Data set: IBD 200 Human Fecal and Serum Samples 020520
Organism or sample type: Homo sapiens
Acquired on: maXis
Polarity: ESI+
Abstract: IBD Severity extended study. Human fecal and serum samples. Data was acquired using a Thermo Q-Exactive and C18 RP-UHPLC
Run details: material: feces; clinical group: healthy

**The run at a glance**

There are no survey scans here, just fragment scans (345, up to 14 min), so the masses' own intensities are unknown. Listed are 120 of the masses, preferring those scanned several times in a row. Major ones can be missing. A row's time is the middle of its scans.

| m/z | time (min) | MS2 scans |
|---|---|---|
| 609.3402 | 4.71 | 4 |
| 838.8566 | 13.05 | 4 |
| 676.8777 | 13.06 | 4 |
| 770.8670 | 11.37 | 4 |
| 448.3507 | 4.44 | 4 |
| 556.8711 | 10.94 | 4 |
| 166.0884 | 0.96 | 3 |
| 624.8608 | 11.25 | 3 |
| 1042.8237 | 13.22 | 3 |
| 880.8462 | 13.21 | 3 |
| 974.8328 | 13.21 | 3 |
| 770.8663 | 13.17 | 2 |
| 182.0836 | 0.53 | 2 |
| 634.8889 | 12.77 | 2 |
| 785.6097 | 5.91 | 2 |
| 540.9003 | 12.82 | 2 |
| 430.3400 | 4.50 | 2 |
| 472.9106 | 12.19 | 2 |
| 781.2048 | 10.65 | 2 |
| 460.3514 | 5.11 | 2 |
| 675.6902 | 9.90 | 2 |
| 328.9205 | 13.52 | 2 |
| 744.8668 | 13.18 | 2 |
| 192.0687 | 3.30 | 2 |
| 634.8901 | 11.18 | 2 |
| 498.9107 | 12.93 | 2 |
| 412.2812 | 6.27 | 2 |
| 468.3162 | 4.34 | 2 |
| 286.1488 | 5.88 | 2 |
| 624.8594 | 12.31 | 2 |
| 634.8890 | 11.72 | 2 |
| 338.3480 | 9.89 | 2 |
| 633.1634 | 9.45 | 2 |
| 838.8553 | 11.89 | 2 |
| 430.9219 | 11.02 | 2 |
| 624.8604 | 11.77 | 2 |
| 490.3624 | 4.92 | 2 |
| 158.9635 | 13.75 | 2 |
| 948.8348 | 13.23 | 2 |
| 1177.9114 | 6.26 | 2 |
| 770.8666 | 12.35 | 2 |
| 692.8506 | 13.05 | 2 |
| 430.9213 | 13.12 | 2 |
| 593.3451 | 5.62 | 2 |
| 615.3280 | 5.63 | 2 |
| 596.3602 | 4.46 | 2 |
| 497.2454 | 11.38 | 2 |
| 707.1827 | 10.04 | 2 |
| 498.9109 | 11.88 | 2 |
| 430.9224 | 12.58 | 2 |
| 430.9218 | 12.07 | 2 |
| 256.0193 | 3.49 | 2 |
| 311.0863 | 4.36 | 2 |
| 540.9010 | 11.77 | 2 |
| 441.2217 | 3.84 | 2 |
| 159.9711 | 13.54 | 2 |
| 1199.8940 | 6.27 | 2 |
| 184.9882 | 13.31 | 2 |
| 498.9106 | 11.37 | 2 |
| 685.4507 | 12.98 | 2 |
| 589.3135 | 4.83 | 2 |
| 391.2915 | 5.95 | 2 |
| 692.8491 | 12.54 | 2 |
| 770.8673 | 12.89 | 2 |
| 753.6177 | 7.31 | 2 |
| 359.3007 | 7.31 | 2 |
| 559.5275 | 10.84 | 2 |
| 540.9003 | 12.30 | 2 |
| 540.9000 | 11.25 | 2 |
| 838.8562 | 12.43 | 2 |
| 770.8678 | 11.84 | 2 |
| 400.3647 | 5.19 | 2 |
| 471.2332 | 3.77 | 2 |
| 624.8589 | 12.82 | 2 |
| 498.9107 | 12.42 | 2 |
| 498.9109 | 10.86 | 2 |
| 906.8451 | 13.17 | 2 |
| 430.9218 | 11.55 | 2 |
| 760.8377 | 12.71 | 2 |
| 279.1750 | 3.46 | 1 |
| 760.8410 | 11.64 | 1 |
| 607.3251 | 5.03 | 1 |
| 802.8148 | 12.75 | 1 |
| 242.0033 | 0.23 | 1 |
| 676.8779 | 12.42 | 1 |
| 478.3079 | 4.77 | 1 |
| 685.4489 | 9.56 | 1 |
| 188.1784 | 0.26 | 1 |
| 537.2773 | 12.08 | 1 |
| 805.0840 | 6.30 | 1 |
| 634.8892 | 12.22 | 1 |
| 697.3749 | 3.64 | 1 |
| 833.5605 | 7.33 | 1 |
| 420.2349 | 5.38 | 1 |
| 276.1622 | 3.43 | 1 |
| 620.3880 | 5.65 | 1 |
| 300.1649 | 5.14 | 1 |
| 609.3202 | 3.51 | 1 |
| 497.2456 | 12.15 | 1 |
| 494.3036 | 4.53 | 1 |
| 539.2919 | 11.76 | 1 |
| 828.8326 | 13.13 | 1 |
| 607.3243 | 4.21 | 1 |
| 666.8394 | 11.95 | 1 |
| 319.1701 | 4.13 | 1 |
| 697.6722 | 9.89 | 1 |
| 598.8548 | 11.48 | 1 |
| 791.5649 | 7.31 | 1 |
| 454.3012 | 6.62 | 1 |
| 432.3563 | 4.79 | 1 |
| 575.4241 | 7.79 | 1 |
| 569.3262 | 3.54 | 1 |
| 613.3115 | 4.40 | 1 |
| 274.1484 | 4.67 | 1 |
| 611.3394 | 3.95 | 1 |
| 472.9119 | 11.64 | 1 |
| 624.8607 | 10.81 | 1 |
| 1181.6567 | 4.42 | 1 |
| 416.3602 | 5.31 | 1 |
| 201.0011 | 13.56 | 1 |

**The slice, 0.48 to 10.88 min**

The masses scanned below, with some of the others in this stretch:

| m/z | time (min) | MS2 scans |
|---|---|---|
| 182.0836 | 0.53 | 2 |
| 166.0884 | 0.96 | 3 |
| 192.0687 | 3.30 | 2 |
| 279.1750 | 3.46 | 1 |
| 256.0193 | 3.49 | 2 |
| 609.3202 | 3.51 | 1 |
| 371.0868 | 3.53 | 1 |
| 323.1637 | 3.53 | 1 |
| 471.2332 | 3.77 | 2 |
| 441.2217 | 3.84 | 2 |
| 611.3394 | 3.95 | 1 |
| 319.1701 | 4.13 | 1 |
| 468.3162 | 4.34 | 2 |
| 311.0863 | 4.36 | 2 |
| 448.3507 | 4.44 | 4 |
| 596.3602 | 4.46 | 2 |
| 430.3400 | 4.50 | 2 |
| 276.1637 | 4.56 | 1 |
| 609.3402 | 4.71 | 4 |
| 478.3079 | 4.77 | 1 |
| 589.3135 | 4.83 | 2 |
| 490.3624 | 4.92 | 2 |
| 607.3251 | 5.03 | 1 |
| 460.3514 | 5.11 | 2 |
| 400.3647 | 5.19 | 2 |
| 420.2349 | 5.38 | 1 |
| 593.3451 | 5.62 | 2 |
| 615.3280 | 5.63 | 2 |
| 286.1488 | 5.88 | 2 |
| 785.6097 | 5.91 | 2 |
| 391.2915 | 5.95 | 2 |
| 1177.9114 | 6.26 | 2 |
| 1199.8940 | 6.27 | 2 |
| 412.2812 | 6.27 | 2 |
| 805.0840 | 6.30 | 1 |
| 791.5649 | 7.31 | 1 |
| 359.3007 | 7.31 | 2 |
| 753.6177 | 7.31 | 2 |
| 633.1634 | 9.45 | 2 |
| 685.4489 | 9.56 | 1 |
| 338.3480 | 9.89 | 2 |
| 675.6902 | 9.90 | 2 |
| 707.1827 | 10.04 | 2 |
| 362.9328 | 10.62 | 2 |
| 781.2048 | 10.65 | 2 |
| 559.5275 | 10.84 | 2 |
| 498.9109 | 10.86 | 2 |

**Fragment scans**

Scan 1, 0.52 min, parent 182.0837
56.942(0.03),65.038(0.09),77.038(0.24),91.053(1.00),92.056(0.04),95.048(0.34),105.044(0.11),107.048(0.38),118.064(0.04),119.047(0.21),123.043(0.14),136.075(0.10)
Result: Tentatively Tyrosine, NC(Cc1ccc(O)cc1)C(=O)O (C9H11NO3, [M+H]+). Class: Carboxylic acids and derivatives.
Annotated peaks: m/z 65.038 C5H5+ | m/z 77.038 C6H5+ | m/z 91.053 C7H7+ loss of C2H5NO3 | m/z 95.048 C6H7O+ loss of C3H5NO2 | m/z 107.048 C7H7O+ loss of C2H5NO2 | m/z 118.064 C8H8N+ loss of CH2O2 + H2O | m/z 123.043 C7H7O2+ loss of C2H5NO | m/z 136.075 C8H10NO+ loss of CH2O2
Possible structures for C9H11NO3 [M+H]+ (probability): Tyrosine, NC(Cc1ccc(O)cc1)C(=O)O (0.63) | none of these (0.37)

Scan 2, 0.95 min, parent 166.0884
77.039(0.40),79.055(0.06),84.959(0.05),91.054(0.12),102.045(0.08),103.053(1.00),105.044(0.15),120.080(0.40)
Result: Tentatively Phenylalanine, NC(Cc1ccccc1)C(=O)O (C9H11NO2, [M+H]+).
Annotated peaks: m/z 77.039 C6H5+ loss of C3H7NO2 | m/z 79.055 C6H7+ loss of C3H5NO2 | m/z 91.054 C7H7+ loss of C2H5NO2 | m/z 103.053 C8H7+ loss of CH5NO2 | m/z 120.080 C8H10N+ loss of CH2O2
Possible structures for C9H11NO2 [M+H]+ (probability): Phenylalanine, NC(Cc1ccccc1)C(=O)O (0.66) | none of these (0.34)

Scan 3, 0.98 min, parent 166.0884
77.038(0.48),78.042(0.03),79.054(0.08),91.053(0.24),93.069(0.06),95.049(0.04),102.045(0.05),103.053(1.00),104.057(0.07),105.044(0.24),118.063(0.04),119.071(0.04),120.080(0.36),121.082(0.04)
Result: Tentatively Phenylalanine, NC(Cc1ccccc1)C(=O)O (C9H11NO2, [M+H]+).
Annotated peaks: m/z 77.038 C6H5+ loss of C3H7NO2 | m/z 79.054 C6H7+ loss of C3H5NO2 | m/z 91.053 C7H7+ loss of C2H5NO2 | m/z 93.069 C7H9+ loss of C2H3NO2 | m/z 95.049 C6H7O+ loss of C3H5NO | m/z 103.053 C8H7+ loss of CH5NO2 | m/z 120.080 C8H10N+ loss of CH2O2
Possible structures for C9H11NO2 [M+H]+ (probability): Phenylalanine, NC(Cc1ccccc1)C(=O)O (0.67) | none of these (0.33)

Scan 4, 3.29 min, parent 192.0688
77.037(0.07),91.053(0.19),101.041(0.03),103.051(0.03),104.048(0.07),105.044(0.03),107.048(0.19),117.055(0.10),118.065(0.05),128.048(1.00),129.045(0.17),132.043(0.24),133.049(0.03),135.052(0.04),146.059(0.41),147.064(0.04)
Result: Probably not a sample metabolite as such: calcium adduct ion, CaC7H12N4+.

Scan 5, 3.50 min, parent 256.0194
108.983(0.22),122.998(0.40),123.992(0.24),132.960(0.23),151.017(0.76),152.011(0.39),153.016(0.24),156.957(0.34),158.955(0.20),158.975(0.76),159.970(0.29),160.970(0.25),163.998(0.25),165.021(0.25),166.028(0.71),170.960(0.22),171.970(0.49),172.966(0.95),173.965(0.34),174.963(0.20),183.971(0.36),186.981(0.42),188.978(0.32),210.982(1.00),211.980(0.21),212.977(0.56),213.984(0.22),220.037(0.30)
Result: Likely inorganic or metal-containing ion.

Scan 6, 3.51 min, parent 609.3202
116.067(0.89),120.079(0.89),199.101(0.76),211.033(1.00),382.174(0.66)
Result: Ion C26H46N6NaO9+, likely [M+Na]+ of C26H46N6O9; structure open. Class: Carboxylic acids and derivatives. This ion alone may not settle the call.
Annotated peaks: m/z 120.079 C6H11NNa+

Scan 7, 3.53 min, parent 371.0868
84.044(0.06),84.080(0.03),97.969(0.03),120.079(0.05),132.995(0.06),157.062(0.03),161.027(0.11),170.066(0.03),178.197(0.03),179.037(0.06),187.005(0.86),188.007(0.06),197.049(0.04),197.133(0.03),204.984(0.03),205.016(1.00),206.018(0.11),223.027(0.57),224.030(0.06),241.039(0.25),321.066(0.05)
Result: Likely metal adduct ion.

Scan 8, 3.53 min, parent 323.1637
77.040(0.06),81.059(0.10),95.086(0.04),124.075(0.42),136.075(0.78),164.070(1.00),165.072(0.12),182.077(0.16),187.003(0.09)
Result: Best ion formula, uncertain: C16H23N2O5+.
Annotated peaks: m/z 77.040 C6H5+ | m/z 95.086 C7H11+ | m/z 124.075 C7H10NO+ | m/z 136.075 C8H10NO+ | m/z 164.070 C9H10NO2+

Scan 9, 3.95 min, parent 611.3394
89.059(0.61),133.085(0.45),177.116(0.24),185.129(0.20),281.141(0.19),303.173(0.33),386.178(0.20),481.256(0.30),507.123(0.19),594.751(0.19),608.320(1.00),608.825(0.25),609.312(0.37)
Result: Best ion formula, uncertain: C33H47N4O7+. This scan alone may not settle the call.
Annotated peaks: m/z 185.129 C9H17N2O2+

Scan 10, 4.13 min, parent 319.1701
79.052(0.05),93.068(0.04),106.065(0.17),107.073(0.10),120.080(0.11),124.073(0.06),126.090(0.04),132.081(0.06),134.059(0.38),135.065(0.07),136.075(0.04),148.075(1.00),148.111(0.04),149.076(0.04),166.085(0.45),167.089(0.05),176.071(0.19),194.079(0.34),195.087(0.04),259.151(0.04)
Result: Ion C17H23N2O4+, likely [M+H]+ of C17H22N2O4; structure open.
Annotated peaks: m/z 106.065 C7H8N+ | m/z 120.080 C8H10N+ | m/z 132.081 C9H10N+ | m/z 134.059 C8H8NO+ | m/z 148.075 C9H10NO+ | m/z 166.085 C9H12NO2+ | m/z 176.071 C10H10NO2+ | m/z 194.079 C10H12NO3+

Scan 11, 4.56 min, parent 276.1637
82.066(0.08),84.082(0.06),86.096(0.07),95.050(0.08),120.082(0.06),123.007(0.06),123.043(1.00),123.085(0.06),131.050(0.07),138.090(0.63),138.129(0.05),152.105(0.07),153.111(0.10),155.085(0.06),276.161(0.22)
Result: Ion C16H22NO3+, likely [M+H]+ of C16H21NO3; structure open.
Annotated peaks: m/z 82.066 C5H8N+ | m/z 84.082 C5H10N+ | m/z 86.096 C5H12N+ | m/z 95.050 C6H7O+ | m/z 120.082 C8H10N+ | m/z 123.043 C7H7O2+ | m/z 131.050 C9H7O+ | m/z 138.090 C8H12NO+ | m/z 138.129 C9H16N+ | m/z 152.105 C9H14NO+ | m/z 155.085 C12H11+ | m/z 276.161 C16H22NO3+ (precursor)

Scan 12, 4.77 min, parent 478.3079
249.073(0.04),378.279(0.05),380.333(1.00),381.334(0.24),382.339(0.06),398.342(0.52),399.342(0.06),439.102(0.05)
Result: Ion C27H45NO4P+, likely [M+H]+ of C27H44NO4P; structure open.
Annotated peaks: m/z 380.333 C27H42N+ loss of H3PO4 | m/z 398.342 C27H44NO+ loss of HPO3
Possible structures for C27H44NO4P [M+H]+ (probability): CC1CCC2C(C)C3C(CC4C5CC=C6CC(OP(=O)(O)O)CCC6(C)C5CCC43C)N2C1 (in silico) (0.10) | CC1CCC2C(C)C3CCC4C(CC5C4CC=C4CC(OP(=O)(O)O)CCC45C)C3CN2C1 (in silico) (0.04) | none of these (0.86)

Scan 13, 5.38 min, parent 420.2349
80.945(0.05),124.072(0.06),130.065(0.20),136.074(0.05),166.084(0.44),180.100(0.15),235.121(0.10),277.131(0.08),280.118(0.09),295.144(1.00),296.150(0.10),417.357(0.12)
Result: Best ion formula, uncertain: C25H30N3O3+.
Annotated peaks: m/z 130.065 C9H8N+ | m/z 136.074 C8H10NO+ | m/z 180.100 C10H14NO2+ | m/z 235.121 C16H15N2+ | m/z 277.131 C18H17N2O+ | m/z 295.144 C18H19N2O2+

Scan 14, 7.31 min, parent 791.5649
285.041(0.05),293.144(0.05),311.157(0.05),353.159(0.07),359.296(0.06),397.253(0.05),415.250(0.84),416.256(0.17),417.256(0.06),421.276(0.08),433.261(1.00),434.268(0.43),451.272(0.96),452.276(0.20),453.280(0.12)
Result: Best ion formula, uncertain: C48H80KO6+. This ion alone may not settle the call.
Annotated peaks: m/z 359.296 C24H39O2+ | m/z 415.250 C25H35O5+ | m/z 421.276 C28H37O3+ | m/z 433.261 C25H37O6+ | m/z 453.280 C27H42KO3+

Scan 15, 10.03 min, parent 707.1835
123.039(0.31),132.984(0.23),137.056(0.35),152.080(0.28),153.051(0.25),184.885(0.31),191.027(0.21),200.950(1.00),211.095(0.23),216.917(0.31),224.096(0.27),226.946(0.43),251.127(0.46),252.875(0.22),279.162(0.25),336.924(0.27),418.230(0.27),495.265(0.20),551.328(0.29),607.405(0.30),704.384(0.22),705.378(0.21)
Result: Best ion formula, uncertain: C30H36NaO18+. This ion alone may not settle the call.
Annotated peaks: m/z 137.056 C6H10NaO2+ | m/z 153.051 C6H10NaO3+ | m/z 279.162 C16H23O4+

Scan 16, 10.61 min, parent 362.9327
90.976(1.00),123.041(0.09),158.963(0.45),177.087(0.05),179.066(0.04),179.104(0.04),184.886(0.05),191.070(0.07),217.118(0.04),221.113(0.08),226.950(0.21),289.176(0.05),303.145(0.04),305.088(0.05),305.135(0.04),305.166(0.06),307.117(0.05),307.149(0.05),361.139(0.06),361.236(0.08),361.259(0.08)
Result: Likely inorganic or metal-containing ion. This scan alone may not settle the call.

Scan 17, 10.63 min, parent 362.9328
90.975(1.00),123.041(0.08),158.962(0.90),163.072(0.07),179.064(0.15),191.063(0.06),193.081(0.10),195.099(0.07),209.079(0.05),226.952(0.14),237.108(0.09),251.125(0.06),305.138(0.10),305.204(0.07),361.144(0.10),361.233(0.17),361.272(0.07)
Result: Likely inorganic or metal-containing ion. This scan alone may not settle the call.

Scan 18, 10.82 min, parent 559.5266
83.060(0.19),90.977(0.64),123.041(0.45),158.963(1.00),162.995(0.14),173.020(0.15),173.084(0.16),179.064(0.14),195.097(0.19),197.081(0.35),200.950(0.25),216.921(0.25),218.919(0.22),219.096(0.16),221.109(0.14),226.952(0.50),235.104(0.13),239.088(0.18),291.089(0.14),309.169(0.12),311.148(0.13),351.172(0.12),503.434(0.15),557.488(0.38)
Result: Likely inorganic or metal-containing ion. This scan alone may not settle the call.

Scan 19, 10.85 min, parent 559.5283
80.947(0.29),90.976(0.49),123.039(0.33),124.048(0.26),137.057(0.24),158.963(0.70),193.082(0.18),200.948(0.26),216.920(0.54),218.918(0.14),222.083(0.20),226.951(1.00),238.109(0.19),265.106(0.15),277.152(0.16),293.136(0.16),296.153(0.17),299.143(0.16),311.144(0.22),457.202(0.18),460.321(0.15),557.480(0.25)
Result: Likely inorganic or metal-containing ion. This scan alone may not settle the call.

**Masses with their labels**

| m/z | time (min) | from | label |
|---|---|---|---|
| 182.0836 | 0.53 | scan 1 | tentatively Tyrosine, C9H11NO3 [M+H]+ |
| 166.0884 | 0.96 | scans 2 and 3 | tentatively Phenylalanine, C9H11NO2 [M+H]+ |
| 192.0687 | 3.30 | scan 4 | probably a calcium adduct ion |
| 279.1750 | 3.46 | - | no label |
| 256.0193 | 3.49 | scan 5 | probably an inorganic or metal-containing ion |
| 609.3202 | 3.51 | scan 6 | probably C26H46N6O9 [M+Na]+ |
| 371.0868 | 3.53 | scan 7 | probably a metal adduct ion |
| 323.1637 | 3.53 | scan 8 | tentatively C16H23N2O5+ |
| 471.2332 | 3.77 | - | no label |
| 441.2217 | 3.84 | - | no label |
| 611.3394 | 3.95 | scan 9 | tentatively C33H47N4O7+ |
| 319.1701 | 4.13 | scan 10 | probably C17H22N2O4 [M+H]+ |
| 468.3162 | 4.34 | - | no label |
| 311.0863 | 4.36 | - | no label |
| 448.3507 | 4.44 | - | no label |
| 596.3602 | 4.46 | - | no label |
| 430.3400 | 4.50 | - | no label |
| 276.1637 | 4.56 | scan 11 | probably C16H21NO3 [M+H]+ |
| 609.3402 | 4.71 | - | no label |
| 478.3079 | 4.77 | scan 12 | probably C27H44NO4P [M+H]+ |
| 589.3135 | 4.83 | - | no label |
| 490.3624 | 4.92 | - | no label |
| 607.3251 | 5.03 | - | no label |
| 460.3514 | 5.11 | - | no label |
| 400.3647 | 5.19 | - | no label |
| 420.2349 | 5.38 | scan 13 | tentatively C25H30N3O3+ |
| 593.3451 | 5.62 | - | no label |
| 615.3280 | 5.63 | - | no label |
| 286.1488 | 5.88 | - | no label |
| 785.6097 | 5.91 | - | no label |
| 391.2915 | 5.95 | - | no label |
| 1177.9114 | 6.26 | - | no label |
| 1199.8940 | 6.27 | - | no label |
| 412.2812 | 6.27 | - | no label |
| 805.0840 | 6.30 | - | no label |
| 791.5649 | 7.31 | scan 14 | tentatively C48H80KO6+ |
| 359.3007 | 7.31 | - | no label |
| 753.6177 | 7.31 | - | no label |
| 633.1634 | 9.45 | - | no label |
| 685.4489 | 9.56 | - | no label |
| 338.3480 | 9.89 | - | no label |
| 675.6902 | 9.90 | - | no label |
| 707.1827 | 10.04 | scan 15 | tentatively C30H36NaO18+ |
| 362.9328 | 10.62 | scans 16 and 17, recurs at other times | probably an inorganic or metal-containing ion (perhaps background, or a peak's tail) |
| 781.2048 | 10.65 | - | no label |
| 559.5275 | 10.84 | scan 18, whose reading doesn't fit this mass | no label |
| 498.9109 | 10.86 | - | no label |